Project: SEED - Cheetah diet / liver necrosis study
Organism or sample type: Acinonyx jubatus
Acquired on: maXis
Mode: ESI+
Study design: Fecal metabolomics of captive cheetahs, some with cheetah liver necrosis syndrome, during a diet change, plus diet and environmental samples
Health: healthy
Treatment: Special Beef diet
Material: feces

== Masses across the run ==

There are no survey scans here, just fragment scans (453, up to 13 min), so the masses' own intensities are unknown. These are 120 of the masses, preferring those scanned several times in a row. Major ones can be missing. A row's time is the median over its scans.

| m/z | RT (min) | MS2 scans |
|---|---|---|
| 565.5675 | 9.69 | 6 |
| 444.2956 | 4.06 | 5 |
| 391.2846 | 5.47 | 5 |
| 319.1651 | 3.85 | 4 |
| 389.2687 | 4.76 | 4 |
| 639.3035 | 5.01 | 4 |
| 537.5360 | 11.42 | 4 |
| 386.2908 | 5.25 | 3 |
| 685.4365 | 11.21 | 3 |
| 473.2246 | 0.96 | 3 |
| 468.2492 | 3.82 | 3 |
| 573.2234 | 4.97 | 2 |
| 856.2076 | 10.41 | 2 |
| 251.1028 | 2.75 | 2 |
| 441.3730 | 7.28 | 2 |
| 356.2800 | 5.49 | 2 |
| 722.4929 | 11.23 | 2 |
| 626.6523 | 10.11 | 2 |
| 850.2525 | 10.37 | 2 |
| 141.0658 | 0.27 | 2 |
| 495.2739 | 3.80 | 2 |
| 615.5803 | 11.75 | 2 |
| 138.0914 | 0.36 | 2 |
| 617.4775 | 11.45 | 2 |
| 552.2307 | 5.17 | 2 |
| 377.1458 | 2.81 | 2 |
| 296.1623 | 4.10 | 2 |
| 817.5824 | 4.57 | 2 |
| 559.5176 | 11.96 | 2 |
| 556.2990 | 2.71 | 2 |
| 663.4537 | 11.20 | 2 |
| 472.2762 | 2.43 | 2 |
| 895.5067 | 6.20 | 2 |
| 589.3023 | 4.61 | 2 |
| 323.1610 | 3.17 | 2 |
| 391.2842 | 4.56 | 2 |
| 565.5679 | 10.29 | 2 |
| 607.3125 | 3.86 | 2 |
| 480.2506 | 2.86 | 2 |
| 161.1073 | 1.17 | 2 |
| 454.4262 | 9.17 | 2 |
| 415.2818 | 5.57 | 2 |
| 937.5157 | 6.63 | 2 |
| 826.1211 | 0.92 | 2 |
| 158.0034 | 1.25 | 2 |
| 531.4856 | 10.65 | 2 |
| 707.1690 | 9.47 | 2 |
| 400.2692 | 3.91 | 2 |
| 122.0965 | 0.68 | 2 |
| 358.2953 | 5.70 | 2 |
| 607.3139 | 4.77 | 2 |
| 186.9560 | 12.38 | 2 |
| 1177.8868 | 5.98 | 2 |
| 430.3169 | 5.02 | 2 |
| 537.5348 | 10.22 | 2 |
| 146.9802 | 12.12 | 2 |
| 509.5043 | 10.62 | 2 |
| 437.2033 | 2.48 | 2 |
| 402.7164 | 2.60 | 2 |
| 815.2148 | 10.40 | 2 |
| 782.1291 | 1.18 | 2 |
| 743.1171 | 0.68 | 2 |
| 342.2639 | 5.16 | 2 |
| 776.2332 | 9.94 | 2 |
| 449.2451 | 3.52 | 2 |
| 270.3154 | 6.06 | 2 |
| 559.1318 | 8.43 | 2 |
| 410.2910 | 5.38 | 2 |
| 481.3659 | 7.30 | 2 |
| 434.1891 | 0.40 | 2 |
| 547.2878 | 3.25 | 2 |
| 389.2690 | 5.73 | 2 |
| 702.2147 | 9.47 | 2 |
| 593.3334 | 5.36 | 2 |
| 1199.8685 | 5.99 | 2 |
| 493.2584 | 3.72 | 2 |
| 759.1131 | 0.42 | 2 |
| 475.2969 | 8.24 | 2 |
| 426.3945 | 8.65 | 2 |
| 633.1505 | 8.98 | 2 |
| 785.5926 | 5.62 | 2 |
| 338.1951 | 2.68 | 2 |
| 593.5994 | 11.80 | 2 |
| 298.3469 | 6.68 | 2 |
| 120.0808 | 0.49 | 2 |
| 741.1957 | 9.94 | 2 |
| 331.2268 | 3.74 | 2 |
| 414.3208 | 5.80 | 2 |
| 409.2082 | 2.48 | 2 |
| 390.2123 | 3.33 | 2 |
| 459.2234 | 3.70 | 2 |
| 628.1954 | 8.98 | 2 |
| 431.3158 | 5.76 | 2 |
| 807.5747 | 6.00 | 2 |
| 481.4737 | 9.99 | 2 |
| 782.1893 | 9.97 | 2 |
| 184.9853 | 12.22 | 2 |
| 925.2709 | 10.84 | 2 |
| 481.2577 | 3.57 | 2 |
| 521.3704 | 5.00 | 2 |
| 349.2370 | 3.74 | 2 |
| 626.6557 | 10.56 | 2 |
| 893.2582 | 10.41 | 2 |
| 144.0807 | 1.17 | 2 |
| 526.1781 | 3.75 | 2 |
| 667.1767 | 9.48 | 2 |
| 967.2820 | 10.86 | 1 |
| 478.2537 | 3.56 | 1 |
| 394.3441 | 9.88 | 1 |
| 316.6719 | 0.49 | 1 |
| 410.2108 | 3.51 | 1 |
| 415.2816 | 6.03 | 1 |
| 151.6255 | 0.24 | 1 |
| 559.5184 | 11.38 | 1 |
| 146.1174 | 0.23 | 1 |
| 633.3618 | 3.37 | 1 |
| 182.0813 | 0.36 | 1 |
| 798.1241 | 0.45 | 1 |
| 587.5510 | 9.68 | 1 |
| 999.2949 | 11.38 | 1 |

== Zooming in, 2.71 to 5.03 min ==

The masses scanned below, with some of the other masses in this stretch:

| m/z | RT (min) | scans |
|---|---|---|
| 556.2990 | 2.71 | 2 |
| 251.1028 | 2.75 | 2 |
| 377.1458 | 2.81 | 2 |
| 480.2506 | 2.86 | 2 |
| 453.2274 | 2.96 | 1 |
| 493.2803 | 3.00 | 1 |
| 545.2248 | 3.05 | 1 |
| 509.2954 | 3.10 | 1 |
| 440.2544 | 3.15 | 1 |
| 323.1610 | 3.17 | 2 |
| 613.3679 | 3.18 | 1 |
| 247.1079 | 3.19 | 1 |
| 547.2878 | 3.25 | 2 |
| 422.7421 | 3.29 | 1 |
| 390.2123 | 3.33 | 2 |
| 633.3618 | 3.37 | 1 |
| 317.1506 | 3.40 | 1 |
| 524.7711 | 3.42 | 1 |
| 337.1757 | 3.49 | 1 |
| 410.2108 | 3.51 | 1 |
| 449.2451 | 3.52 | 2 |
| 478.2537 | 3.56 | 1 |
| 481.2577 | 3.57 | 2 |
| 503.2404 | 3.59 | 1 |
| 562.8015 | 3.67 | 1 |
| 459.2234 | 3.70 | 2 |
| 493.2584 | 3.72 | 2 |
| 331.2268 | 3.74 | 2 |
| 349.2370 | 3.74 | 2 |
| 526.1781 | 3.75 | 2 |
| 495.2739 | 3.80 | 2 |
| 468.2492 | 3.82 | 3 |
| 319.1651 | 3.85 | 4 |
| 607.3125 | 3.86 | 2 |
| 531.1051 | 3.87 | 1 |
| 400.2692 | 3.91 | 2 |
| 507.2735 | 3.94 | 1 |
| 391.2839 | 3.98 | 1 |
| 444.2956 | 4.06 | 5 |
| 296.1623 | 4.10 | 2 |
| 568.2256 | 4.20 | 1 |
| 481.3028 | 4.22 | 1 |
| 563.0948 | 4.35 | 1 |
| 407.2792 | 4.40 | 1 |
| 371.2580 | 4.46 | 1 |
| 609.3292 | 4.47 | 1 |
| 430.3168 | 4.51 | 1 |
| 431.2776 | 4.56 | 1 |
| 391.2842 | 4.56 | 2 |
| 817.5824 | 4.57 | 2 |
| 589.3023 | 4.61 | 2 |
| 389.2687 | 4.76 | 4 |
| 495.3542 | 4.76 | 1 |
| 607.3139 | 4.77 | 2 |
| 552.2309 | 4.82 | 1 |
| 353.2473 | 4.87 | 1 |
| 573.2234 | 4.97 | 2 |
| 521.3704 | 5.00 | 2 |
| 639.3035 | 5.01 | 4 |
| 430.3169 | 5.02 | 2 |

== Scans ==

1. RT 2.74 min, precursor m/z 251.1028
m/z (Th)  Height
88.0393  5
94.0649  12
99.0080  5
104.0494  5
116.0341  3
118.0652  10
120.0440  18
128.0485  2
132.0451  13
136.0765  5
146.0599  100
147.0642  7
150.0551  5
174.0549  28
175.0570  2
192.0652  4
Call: [M+H]+ of C12H14N2O4; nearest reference C(=O)(O)C(CC(=O)c1ccccc1N)NC(C)=O, or a close isomer.
Assigned peaks:
- 88.0393 C3H6NO2+
- 94.0649 C6H8N+
- 99.0080 C4H3O3+
- 104.0494 C7H6N+
- 116.0341 C4H6NO3+
- 120.0440 C7H6NO+
- 132.0451 C8H6NO+
- 136.0765 C8H10NO+
- 146.0599 C9H8NO+
- 150.0551 C8H8NO2+
- 174.0549 C10H8NO2+ (loss of C2H7NO2)
- 192.0652 C10H10NO3+ (loss of C2H5NO)

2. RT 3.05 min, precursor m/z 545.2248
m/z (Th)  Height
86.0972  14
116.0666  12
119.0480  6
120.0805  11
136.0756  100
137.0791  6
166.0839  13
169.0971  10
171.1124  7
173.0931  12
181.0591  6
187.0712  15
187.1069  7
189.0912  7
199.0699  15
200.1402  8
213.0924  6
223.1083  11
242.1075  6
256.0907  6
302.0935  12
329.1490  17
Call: Ion C26H33N4O9+, likely [M+H]+ of C26H32N4O9; structure open.
Assigned peaks:
- 86.0972 C5H12N+
- 120.0805 C8H10N+
- 136.0756 C8H10NO+
- 169.0971 C8H13N2O2+
- 171.1124 C8H15N2O2+
- 187.0712 C7H11N2O4+
- 187.1069 C8H15N2O3+
- 189.0912 C12H13O2+
- 223.1083 C11H15N2O3+
- 302.0935 C20H14O3+•
- 329.1490 C18H21N2O4+
Chance of each structure for C26H32N4O9 [M+H]+:
- NC(CCC(=O)O)C(=O)NC(CO)C(=O)NC(Cc1ccc(O)cc1)C(=O)NC(Cc1ccccc1)C(=O)O (in silico): 0.21
- not listed: 0.79

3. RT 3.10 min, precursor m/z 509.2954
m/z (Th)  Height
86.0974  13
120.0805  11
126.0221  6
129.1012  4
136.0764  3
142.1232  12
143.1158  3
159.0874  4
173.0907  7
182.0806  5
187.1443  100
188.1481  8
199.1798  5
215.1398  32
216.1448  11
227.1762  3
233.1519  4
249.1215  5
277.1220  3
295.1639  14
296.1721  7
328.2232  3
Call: Ion C25H41N4O7+, likely [M+H]+ of C25H40N4O7; structure open.
Assigned peaks:
- 120.0805 C8H10N+
- 142.1232 C8H16NO+
- 182.0806 C9H12NO3+
- 187.1443 C9H19N2O2+
- 199.1798 C11H23N2O+
- 215.1398 C10H19N2O3+
Chance of each structure for C25H40N4O7 [M+H]+:
- CCC(C)C(NC(=O)C(N)C(C)O)C(=O)NC(CC(C)C)C(=O)NC(Cc1ccc(O)cc1)C(=O)O (in silico): 0.07
- CC(C)CC(NC(=O)C(CC(C)C)NC(=O)C(N)C(C)O)C(=O)NC(Cc1ccc(O)cc1)C(=O)O (in silico): 0.04
- not listed: 0.89

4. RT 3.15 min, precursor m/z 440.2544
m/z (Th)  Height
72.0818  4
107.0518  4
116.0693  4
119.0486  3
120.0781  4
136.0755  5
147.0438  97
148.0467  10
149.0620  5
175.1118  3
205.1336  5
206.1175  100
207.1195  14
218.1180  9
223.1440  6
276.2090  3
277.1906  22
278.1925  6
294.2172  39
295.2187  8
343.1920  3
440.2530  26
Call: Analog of Dicoumaroyl Spermidine (O=C(C=Cc1ccc(O)cc1)NCCCCNCCCNC(=O)C=Cc1ccc(O)cc1); mass difference +2.0157, +H2. (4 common, 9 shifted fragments) Formula C25H33N3O4, [M+H]+. Most simply two more hydrogens (a reduced form), position undetermined. The link is tentative.
Assigned peaks:
- 119.0486 C8H7O+
- 147.0438 C9H7O2+
- 205.1336 C12H17N2O+
- 206.1175 C12H16NO2+
- 223.1440 C12H19N2O2+
- 277.1906 C16H25N2O2+
- 294.2172 C16H28N3O2+
- 440.2530 C25H34N3O4+ (precursor)

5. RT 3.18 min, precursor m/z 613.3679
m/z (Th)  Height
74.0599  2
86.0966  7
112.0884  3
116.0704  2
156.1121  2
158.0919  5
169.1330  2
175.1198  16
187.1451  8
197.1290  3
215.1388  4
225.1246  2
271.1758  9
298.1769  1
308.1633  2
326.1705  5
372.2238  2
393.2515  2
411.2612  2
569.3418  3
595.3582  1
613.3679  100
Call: Ion C27H49N8O8+, likely [M+H]+ of C27H48N8O8; structure open. Likely class: Polypeptides.
Assigned peaks:
- 74.0599 C3H8NO+
- 86.0966 C5H12N+
- 116.0704 C5H10NO2+
- 158.0919 C6H12N3O2+
- 169.1330 C9H17N2O+
- 175.1198 C6H15N4O2+
- 197.1290 C10H17N2O2+
- 215.1388 C10H19N2O3+
- 271.1758 C12H23N4O3+
- 326.1705 C15H24N3O5+
- 372.2238 C16H30N5O5+
- 393.2515 C22H35NO5+•
- 595.3582 C27H47N8O7+ (loss of H2O)
- 613.3679 C27H49N8O8+ (precursor)

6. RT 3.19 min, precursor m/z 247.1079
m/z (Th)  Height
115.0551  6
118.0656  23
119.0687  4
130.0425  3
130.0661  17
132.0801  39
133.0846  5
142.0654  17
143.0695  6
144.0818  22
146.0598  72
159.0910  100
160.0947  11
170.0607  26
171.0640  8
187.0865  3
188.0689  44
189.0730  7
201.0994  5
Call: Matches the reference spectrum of N-Acetyltryptophan. Formula C13H14N2O3, ion [M+H]+, structure CC(O)=NC(Cc1c[nH]c2ccccc12)C(=O)O. Belongs to Organic acids and derivatives > Carboxylic acids and derivatives.
Assigned peaks:
- 115.0551 C9H7+
- 118.0656 C8H8N+ (*c1c[nH]c2ccccc12)
- 130.0661 C9H8N+ indolylmethyl (quinolinium)
- 132.0801 C9H10N+ (*Cc1c[nH]c2ccccc12)
- 142.0654 C10H8N+
- 146.0598 C9H8NO+
- 159.0910 C10H11N2+ tryptophan immonium
- 170.0607 C11H8NO+ (loss of C2H7NO2)
- 187.0865 C11H11N2O+ (loss of C2H4O2)

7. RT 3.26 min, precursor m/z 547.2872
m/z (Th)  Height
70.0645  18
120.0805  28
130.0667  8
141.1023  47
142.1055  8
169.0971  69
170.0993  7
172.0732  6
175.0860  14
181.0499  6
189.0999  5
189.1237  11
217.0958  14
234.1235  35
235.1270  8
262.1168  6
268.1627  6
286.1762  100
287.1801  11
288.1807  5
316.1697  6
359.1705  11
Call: Ion C26H39N6O7+, likely [M+H]+ of C26H38N6O7; structure open.
Assigned peaks:
- 70.0645 C4H8N+
- 120.0805 C8H10N+
- 141.1023 C7H13N2O+
- 169.0971 C8H13N2O2+
- 175.0860 C10H11N2O+
- 189.1237 C8H17N2O3+
- 217.0958 C10H11N5O+•
- 234.1235 C12H16N3O2+
- 286.1762 C13H24N3O4+
- 359.1705 C18H23N4O4+
Chance of each structure for C26H38N6O7 [M+H]+:
- CC(NC(=O)C1CCCN1C(=O)C(Cc1ccccc1)NC(=O)C(N)CC(N)=O)C(=O)NC(C(=O)O)C(C)C (in silico): 0.23
- not listed: 0.77

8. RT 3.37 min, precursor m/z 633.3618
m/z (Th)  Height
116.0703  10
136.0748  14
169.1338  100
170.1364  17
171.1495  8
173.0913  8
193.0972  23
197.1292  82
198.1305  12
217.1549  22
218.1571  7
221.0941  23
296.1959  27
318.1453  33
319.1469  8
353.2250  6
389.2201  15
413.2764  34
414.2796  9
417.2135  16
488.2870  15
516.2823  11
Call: Ion C31H49N6O8+, likely [M+H]+ of C31H48N6O8; structure open.
Assigned peaks:
- 116.0703 C5H10NO2+
- 136.0748 C8H10NO+
- 169.1338 C9H17N2O+
- 171.1495 C9H19N2O+
- 173.0913 C7H13N2O3+
- 193.0972 C10H13N2O2+
- 197.1292 C10H17N2O2+
- 217.1549 C10H21N2O3+
- 221.0941 C14H11N3+•
- 296.1959 C15H26N3O3+
- 318.1453 C16H20N3O4+
- 389.2201 C22H31NO5+•
- 413.2764 C20H37N4O5+
- 417.2135 C21H29N4O5+
- 488.2870 C25H38N5O5+
- 516.2823 C26H38N5O6+
Chance of each structure for C31H48N6O8 [M+H]+:
- CC(C)C(NC(=O)C(NC(=O)C(NC(=O)C1CCCN1C(=O)C(Cc1ccc(O)cc1)NC(=O)CN)C(C)C)C(C)C)C(=O)O (in silico): 0.22
- not listed: 0.78

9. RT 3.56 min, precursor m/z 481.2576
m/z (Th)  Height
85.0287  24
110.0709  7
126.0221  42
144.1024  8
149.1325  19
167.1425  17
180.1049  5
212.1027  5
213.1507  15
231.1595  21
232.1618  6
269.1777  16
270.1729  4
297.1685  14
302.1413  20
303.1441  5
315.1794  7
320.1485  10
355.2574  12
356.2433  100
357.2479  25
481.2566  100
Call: Ion C21H41N2O8S+, likely [M+H]+ of C21H40N2O8S; structure open.
Assigned peaks:
- 85.0287 C4H5O2+
- 126.0221 C2H8NO3S+
- 144.1024 C7H14NO2+
- 149.1325 C11H17+
- 167.1425 C11H19O+
- 180.1049 C7H18NO2S+
- 213.1507 C15H19N+•
- 231.1595 C12H23O4+
- 269.1777 C18H23NO+•
- 297.1685 C16H25O5+
- 302.1413 C14H24NO4S+
- 315.1794 C16H27O6+
- 356.2433 C19H34NO5+
- 481.2566 C21H41N2O8S+ (precursor)
Chance of each structure for C21H40N2O8S [M+H]+:
- C[N+](C)(C)CC(CC(=O)[O-])OC(=O)CCCCCCCCCCC(=O)NCCS(=O)(=O)O (in silico): 0.22
- not listed: 0.78

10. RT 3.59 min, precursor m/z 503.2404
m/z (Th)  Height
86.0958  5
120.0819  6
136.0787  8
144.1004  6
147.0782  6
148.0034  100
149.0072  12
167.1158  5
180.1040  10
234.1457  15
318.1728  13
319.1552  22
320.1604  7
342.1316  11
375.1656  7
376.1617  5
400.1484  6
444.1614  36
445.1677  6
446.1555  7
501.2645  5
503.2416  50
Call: Comes out with scan 9, and the two masses fit one molecule, C21H40N2O8S, as [M+H]+ there and [M+Na]+ here. That would make the ion C21H40N2NaO8S+.
Assigned peaks:
- 86.0958 C5H12N+
- 136.0787 C5H14NOS+
- 147.0782 C8H12NaO+
- 167.1158 C7H16N2NaO+
- 234.1457 C12H21NNaO2+
- 318.1728 C15H28NO4S+
- 319.1552 C13H28NaO5S+
- 503.2416 C21H40N2NaO8S+ (precursor)
Chance of each structure for C21H40N2O8S [M+Na]+:
- C[N+](C)(C)CC(CC(=O)[O-])OC(=O)CCCCCCCCCCC(=O)NCCS(=O)(=O)O (in silico): 0.22
- not listed: 0.78

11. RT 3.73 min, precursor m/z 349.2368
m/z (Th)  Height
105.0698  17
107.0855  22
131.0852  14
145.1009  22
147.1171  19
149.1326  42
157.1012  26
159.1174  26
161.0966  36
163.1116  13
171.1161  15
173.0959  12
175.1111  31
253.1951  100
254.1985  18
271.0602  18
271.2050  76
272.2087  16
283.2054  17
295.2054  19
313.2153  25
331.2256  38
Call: Ion C21H33O4+, likely [M+H]+ of C21H32O4; structure open. Likely class: Steroids and steroid derivatives.
Assigned peaks:
- 105.0698 C8H9+
- 107.0855 C8H11+
- 131.0852 C10H11+
- 145.1009 C11H13+
- 147.1171 C11H15+
- 149.1326 C11H17+
- 157.1012 C12H13+
- 159.1174 C12H15+
- 161.0966 C11H13O+
- 163.1116 C11H15O+
- 171.1161 C13H15+
- 173.0959 C12H13O+
- 175.1111 C12H15O+
- 253.1951 C19H25+
- 271.2050 C19H27O+ (loss of C2H6O3)
- 283.2054 C20H27O+
- 295.2054 C21H27O+ (loss of 3 H2O)
- 313.2153 C21H29O2+ (loss of 2 H2O)
- 331.2256 C21H31O3+ (loss of H2O)
Chance of each structure for C21H32O4 [M+H]+:
- CC(=O)C1(O)CCC2C3CCC4CC(O)CCC4(C)C3C(=O)CC21C: 0.44
- Alfadolone, CC12CC(=O)C3C(CCC4CC(O)CCC43C)C1CCC2C(=O)CO: 0.30
- CC(=O)C1(O)CCC2C3CC(=O)C4CC(O)CCC4(C)C3CCC21C: 0.06
- not listed: 0.20

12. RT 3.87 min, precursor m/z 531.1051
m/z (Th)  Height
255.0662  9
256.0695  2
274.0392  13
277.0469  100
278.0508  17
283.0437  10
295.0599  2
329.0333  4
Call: The ion is C30H20NaO8+.
Assigned peaks:
- 277.0469 C15H10NaO4+
- 283.0437 C12H11O8+

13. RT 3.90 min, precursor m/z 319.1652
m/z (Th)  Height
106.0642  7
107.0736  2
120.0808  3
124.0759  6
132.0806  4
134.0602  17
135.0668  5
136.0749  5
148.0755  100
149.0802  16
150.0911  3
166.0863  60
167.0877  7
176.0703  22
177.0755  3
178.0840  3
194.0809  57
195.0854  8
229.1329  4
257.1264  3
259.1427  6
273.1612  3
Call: Ion C17H23N2O4+, likely [M+H]+ of C17H22N2O4; structure open.
Assigned peaks:
- 106.0642 C7H8N+
- 124.0759 C7H10NO+
- 132.0806 C9H10N+
- 134.0602 C8H8NO+
- 136.0749 C8H10NO+
- 148.0755 C9H10NO+
- 166.0863 C9H12NO2+
- 176.0703 C10H10NO2+
- 194.0809 C10H12NO3+

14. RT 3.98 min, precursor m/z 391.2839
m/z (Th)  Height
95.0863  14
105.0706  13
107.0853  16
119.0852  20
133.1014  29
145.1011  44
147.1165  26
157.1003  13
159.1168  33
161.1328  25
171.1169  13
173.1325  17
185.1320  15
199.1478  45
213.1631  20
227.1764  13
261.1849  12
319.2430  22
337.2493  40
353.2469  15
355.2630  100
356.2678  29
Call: C24H40O5, seen as [M+H-H2O]+. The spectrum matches cholic acid, CC(CCC(=O)O)C1CCC2C3C(O)CC4CC(O)CCC4(C)C3CC(O)C12C (MSI level 2). Alternative with the same formula: Muricholic acid (CC(CCC(=O)O)C1CCC2C3C(O)C(O)C4CC(O)CCC4(C)C3CCC12C). Belongs to Lipids and lipid-like molecules > Steroids and steroid derivatives.
Assigned peaks:
- 95.0863 C7H11+
- 105.0706 C8H9+
- 107.0853 C8H11+
- 119.0852 C9H11+
- 133.1014 C10H13+
- 145.1011 C11H13+
- 147.1165 C11H15+
- 157.1003 C12H13+
- 159.1168 C12H15+
- 161.1328 C12H17+
- 171.1169 C13H15+
- 173.1325 C13H17+
- 185.1320 C14H17+
- 199.1478 C15H19+
- 213.1631 C16H21+
- 261.1849 C17H25O2+
- 319.2430 C24H31+
- 355.2630 C24H35O2+ (loss of 2 H2O)

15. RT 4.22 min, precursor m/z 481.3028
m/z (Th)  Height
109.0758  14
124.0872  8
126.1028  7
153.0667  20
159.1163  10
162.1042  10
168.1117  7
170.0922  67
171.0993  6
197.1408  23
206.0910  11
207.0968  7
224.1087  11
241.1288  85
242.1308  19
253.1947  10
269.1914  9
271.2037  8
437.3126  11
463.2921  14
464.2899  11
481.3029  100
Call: Ion C24H41N4O6+, likely [M+H]+ of C24H40N4O6; structure open. Likely class: Peptidomimetics.
Assigned peaks:
- 109.0758 C6H9N2+
- 124.0872 C6H10N3+
- 126.1028 C6H12N3+
- 153.0667 C7H9N2O2+
- 159.1163 C12H15+
- 162.1042 C11H14O+•
- 170.0922 C7H12N3O2+
- 207.0968 C7H15N2O5+
- 241.1288 C10H17N4O3+
- 253.1947 C19H25+
- 437.3126 C23H41N4O4+ (loss of CO2)
- 463.2921 C24H39N4O5+ (loss of H2O)
- 481.3029 C24H41N4O6+ (precursor)
Chance of each structure for C24H40N4O6 [M+H]+:
- Cn1cncc1CC(NC(=O)CCNC(=O)CCCCCCCCCCCCC(=O)O)C(=O)O (in silico): 0.25
- not listed: 0.75

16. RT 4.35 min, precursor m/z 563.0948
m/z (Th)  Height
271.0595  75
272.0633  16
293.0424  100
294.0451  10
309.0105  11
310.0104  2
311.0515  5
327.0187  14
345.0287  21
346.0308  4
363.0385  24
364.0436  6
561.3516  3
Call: The ion is C30H20NaO10+. Likely class: Isoflavonoids.
Assigned peaks:
- 271.0595 C15H11O5+
- 293.0424 C15H10NaO5+
- 311.0515 C15H12NaO6+

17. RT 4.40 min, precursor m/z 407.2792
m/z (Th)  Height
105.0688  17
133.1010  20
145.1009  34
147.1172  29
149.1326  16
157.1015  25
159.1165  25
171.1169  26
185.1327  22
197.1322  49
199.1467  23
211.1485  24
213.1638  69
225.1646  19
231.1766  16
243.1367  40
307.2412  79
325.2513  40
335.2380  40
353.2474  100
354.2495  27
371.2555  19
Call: [M+H]+, C24H38O5, CC(CCC(=O)O)C1CCC2C3C(O)CC4CC(O)CCC4(C)C3CC(=O)C12C, 3-alpha-7-beta-12-keto [level 2]. Belongs to Lipids and lipid-like molecules / Steroids and steroid derivatives.
Assigned peaks:
- 133.1010 C10H13+
- 145.1009 C11H13+
- 147.1172 C11H15+
- 149.1326 C11H17+
- 157.1015 C12H13+
- 159.1165 C12H15+
- 171.1169 C13H15+
- 185.1327 C14H17+
- 197.1322 C15H17+
- 211.1485 C16H19+
- 213.1638 C16H21+
- 307.2412 C23H31+
- 325.2513 C23H33O+
- 335.2380 C24H31O+
- 353.2474 C24H33O2+ (loss of 3 H2O)

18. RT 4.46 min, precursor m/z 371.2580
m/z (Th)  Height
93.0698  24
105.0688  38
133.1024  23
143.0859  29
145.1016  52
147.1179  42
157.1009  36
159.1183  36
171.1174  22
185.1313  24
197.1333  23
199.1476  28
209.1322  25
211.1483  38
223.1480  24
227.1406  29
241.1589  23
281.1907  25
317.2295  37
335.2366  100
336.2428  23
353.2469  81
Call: Elutes with scan 17, and the two masses fit one molecule, C24H38O5, as [M+H]+ there and [M+H-2H2O]+ here. The ion is then C24H35O3+.
Assigned peaks:
- 93.0698 C7H9+
- 143.0859 C11H11+
- 145.1016 C11H13+
- 157.1009 C12H13+
- 171.1174 C13H15+
- 197.1333 C15H17+
- 199.1476 C15H19+
- 209.1322 C16H17+
- 211.1483 C16H19+
- 223.1480 C17H19+
- 241.1589 C17H21O+
- 281.1907 C20H25O+ (loss of C4H10O2)
- 335.2366 C24H31O+ (loss of 2 H2O)
- 353.2469 C24H33O2+ (loss of H2O)

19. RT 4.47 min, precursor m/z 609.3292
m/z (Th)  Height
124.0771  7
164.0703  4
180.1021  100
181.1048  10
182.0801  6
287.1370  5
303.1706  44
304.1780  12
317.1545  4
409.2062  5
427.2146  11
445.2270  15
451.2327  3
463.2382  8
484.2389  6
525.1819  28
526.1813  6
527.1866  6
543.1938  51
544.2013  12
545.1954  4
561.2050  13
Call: Ion C33H45N4O7+, likely [M+H]+ of C33H44N4O7; structure open. Likely class: Tetrapyrroles and derivatives.
Assigned peaks:
- 180.1021 C10H14NO2+
- 303.1706 C17H23N2O3+
- 304.1780 C17H24N2O3+•
- 427.2146 C28H29NO3+•
- 445.2270 C31H29N2O+
- 463.2382 C31H31N2O2+
Chance of each structure for C33H44N4O7 [M+H]+:
- CCC1=C(C)C(Cc2[nH]c(Cc3[nH]c(CC4NC(=O)C(C)=C4CCO)c(C)c3CCC(=O)O)c(CCC(=O)O)c2C)NC1=O: 0.23
- CC=C1C(=O)NC(Cc2[nH]c(Cc3[nH]c(=CC4NC(=O)C(C)C4CC)c(=CO)c3CCC(=O)O)c(CCC(=O)O)c2C)C1C: 0.06
- CCC1C(=O)NC(Cc2[nH]c(Cc3[nH]c(C=C4NC(=O)C(C)C4CC)c(C)c3CCC(=O)O)c(CCC(=O)O)c2C)C1=CO: 0.05
- not listed: 0.66

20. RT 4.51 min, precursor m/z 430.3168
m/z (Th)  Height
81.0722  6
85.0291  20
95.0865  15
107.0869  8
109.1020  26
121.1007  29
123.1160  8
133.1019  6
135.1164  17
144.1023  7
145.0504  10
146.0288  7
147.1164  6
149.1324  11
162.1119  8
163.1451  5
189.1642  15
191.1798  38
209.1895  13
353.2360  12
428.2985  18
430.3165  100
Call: [M+H]+ of CAR 16:1;O2, C23H43NO6 (rule-based lipid annotation). The places of the oxygens and of any double bond are not determined.
Assigned peaks:
- 85.0291 C4H5O2+
- 109.1020 C8H13+
- 121.1007 C9H13+
- 123.1160 C9H15+
- 133.1019 C10H13+
- 135.1164 C10H15+
- 144.1023 C7H14NO2+
- 145.0504 C6H9O4+
- 147.1164 C11H15+
- 149.1324 C11H17+
- 162.1119 C7H16NO3+
- 189.1642 C14H21+
- 191.1798 C14H23+
- 209.1895 C14H25O+
- 430.3165 C23H44NO6+ (precursor)

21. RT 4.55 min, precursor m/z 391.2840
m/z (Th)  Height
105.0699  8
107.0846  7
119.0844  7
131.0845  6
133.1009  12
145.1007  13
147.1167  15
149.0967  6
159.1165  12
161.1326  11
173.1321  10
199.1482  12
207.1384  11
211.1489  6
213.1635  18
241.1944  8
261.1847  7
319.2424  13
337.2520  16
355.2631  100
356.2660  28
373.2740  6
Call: Level 2: cholic acid | C24H40O5 | [M+H-H2O]+ | OC1CCC2(C)C(C1)CC(O)C1C2CC(O)C2(C)C(C(C)CCC(=O)O)CCC12 Ambiguous: Muricholic acid (CC(CCC(=O)O)C1CCC2C3C(O)C(O)C4CC(O)CCC4(C)C3CCC12C) fits too.
Assigned peaks:
- 105.0699 C8H9+
- 107.0846 C8H11+
- 133.1009 C10H13+
- 145.1007 C11H13+
- 147.1167 C11H15+
- 149.0967 C10H13O+
- 159.1165 C12H15+
- 161.1326 C12H17+
- 173.1321 C13H17+
- 199.1482 C15H19+
- 207.1384 C13H19O2+
- 211.1489 C16H19+
- 213.1635 C16H21+
- 241.1944 C18H25+
- 261.1847 C17H25O2+
- 319.2424 C24H31+
- 337.2520 C24H33O+ (loss of 3 H2O)
- 355.2631 C24H35O2+ (loss of 2 H2O)
- 373.2740 C24H37O3+ (loss of H2O)

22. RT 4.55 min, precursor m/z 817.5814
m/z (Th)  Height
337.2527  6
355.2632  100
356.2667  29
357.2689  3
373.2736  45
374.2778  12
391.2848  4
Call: Comes out with scan 21, and together they fit one molecule, C24H40O5, as [M+H-H2O]+ there and [2M+H]+ here. So this ion is probably C48H81O10+.
Assigned peaks:
- 337.2527 C24H33O+
- 355.2632 C24H35O2+
- 373.2736 C24H37O3+
- 391.2848 C24H39O4+

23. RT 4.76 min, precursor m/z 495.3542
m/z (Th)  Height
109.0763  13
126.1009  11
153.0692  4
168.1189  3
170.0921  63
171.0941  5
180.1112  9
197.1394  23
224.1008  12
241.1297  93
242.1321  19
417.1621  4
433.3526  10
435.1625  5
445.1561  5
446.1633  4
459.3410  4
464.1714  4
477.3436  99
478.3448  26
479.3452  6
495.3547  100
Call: Ion C26H47N4O5+, likely [M+H]+ of C26H46N4O5; structure open.
Assigned peaks:
- 109.0763 C6H9N2+
- 170.0921 C7H12N3O2+
- 197.1394 C9H17N4O+
- 241.1297 C10H17N4O3+
- 433.3526 C25H45N4O2+ (loss of CH2O3)
- 477.3436 C26H45N4O4+ (loss of H2O)
- 495.3547 C26H47N4O5+ (precursor)
Chance of each structure for C26H46N4O5 [M+H]+:
- CCCCCCCCCCCCCC(O)CC(=O)NCCC(=O)NC(Cc1cncn1C)C(=O)O (in silico): 0.06
- Cn1cncc1CC(NC(=O)CCNC(=O)CCCCCCCCCCCCCCCO)C(=O)O (in silico): 0.04
- not listed: 0.90

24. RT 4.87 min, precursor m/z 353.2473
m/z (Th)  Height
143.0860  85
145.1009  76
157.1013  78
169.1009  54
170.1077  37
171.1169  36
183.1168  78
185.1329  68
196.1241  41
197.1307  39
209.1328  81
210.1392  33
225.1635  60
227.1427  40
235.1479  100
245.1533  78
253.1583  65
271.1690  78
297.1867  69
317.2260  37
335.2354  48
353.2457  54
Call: The ion is C24H33O2+. Likely class: Steroids and steroid derivatives. May be an in-source fragment.
Assigned peaks:
- 143.0860 C11H11+
- 145.1009 C11H13+
- 157.1013 C12H13+
- 169.1009 C13H13+
- 171.1169 C13H15+
- 183.1168 C14H15+
- 185.1329 C14H17+
- 196.1241 C15H16+•
- 209.1328 C16H17+
- 225.1635 C17H21+
- 227.1427 C16H19O+
- 235.1479 C18H19+
- 245.1533 C16H21O2+
- 253.1583 C18H21O+
- 271.1690 C18H23O2+ (loss of C6H10)
- 317.2260 C24H29+ (loss of 2 H2O)
- 353.2457 C24H33O2+ (precursor)

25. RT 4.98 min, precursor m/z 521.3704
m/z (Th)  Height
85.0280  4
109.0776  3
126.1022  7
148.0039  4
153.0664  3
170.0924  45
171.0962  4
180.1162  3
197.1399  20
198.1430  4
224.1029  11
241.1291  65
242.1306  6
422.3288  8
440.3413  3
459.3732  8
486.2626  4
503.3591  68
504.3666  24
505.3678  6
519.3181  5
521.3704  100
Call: Ion C28H49N4O5+, likely [M+H]+ of C28H48N4O5; structure open.
Assigned peaks:
- 85.0280 C4H5O2+
- 126.1022 C6H12N3+
- 153.0664 C7H9N2O2+
- 170.0924 C7H12N3O2+
- 197.1399 C9H17N4O+
- 224.1029 C10H14N3O3+
- 241.1291 C10H17N4O3+
- 503.3591 C28H47N4O4+ (loss of H2O)
- 504.3666 C28H48N4O4+•
- 521.3704 C28H49N4O5+ (precursor)
Chance of each structure for C28H48N4O5 [M+H]+:
- CCCCCCC(O)CC=CCCCCCCCC(=O)NCCC(=O)NC(Cc1cncn1C)C(=O)O (in silico): 0.14
- not listed: 0.86

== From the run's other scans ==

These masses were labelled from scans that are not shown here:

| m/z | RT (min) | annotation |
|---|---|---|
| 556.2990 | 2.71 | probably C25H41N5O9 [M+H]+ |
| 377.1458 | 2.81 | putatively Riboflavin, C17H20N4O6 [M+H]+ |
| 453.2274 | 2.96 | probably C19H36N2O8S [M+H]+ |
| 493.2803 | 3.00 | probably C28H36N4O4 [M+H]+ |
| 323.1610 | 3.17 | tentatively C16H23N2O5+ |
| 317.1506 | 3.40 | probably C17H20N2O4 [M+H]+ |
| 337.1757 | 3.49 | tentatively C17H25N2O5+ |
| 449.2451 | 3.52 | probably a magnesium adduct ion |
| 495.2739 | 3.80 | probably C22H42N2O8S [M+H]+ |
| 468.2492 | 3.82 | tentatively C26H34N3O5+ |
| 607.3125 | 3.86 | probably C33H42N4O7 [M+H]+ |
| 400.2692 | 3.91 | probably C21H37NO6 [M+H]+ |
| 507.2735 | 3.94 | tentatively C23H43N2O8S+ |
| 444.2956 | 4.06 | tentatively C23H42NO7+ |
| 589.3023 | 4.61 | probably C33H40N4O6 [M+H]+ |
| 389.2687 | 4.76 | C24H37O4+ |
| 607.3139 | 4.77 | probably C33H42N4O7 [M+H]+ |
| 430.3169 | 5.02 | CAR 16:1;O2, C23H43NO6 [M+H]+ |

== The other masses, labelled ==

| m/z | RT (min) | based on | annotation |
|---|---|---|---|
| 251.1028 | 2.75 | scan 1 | tentatively CC(=O)NC(CC(=O)c1ccccc1N)C(=O)O or an isomer, C12H14N2O4 [M+H]+ |
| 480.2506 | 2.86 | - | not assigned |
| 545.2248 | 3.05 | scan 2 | probably C26H32N4O9 [M+H]+ |
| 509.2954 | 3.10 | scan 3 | probably C25H40N4O7 [M+H]+ |
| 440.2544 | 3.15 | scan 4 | probably C25H33N3O4 [M+H]+ |
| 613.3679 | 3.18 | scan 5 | probably C27H48N8O8 [M+H]+ |
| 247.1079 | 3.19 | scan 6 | putatively N-Acetyltryptophan, C13H14N2O3 [M+H]+ |
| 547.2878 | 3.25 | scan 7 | probably C26H38N6O7 [M+H]+ |
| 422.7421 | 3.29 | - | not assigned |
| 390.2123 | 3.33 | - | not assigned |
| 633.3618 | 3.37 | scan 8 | probably C31H48N6O8 [M+H]+ |
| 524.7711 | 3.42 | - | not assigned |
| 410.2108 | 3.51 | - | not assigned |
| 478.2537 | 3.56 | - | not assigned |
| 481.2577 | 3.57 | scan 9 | probably C21H40N2O8S [M+H]+ |
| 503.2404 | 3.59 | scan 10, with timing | probably [M+Na]+ of the molecule that gives 481.2577 (C21H40N2O8S) |
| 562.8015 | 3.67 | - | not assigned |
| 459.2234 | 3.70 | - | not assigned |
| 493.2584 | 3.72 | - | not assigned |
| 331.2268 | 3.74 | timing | probably [M+H-H2O]+ of the molecule that gives 349.2370 (C21H32O4) |
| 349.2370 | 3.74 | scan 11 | probably C21H32O4 [M+H]+ |
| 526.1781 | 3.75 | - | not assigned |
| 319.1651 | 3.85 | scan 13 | probably C17H22N2O4 [M+H]+ |
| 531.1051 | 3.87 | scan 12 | C30H20NaO8+ |
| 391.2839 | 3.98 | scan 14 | putatively cholic acid or an isomer, C24H40O5 [M+H-H2O]+ |
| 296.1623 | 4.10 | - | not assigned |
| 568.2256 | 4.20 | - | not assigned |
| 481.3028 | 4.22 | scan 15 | probably C24H40N4O6 [M+H]+ |
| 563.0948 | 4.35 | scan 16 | C30H20NaO10+ |
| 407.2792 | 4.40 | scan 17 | putatively 3-alpha-7-beta-12-keto, C24H38O5 [M+H]+ |
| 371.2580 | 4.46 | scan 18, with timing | probably [M+H-2H2O]+ of the molecule that gives 407.2792 (putatively 3-alpha-7-beta-12-keto) |
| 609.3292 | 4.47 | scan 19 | probably C33H44N4O7 [M+H]+ |
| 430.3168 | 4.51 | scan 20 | CAR 16:1;O2, C23H43NO6 [M+H]+ |
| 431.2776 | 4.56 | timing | probably [M+Na]+ of the molecule that gives 391.2842 (putatively cholic acid or an isomer) |
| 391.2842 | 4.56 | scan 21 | putatively cholic acid or an isomer, C24H40O5 [M+H-H2O]+ |
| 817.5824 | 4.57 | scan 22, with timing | probably [2M+H]+ of the molecule that gives 391.2842 (putatively cholic acid or an isomer) |
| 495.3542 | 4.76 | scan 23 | probably C26H46N4O5 [M+H]+ |
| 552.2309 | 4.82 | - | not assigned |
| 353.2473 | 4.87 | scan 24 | C24H33O2+ |
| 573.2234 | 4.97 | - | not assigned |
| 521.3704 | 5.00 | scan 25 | probably C28H48N4O5 [M+H]+ |
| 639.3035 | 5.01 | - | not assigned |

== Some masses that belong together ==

- At 3.57 min, 2 masses probably come from one molecule, C21H40N2O8S: 481.2577 [M+H]+ and 503.2404 [M+Na]+.
- At 3.74 min, 2 masses probably come from one molecule, C21H32O4: 349.2370 [M+H]+ and 331.2268 [M+H-H2O]+.
- At 4.40 min, 2 masses probably come from one molecule, putatively 3-alpha-7-beta-12-keto (C24H38O5): 407.2792 [M+H]+ and 371.2580 [M+H-2H2O]+.
- At 4.56 min, 3 masses probably come from one molecule, putatively cholic acid or an isomer (C24H40O5): 391.2842 [M+H-H2O]+, 431.2776 [M+Na]+ and 817.5824 [2M+H]+.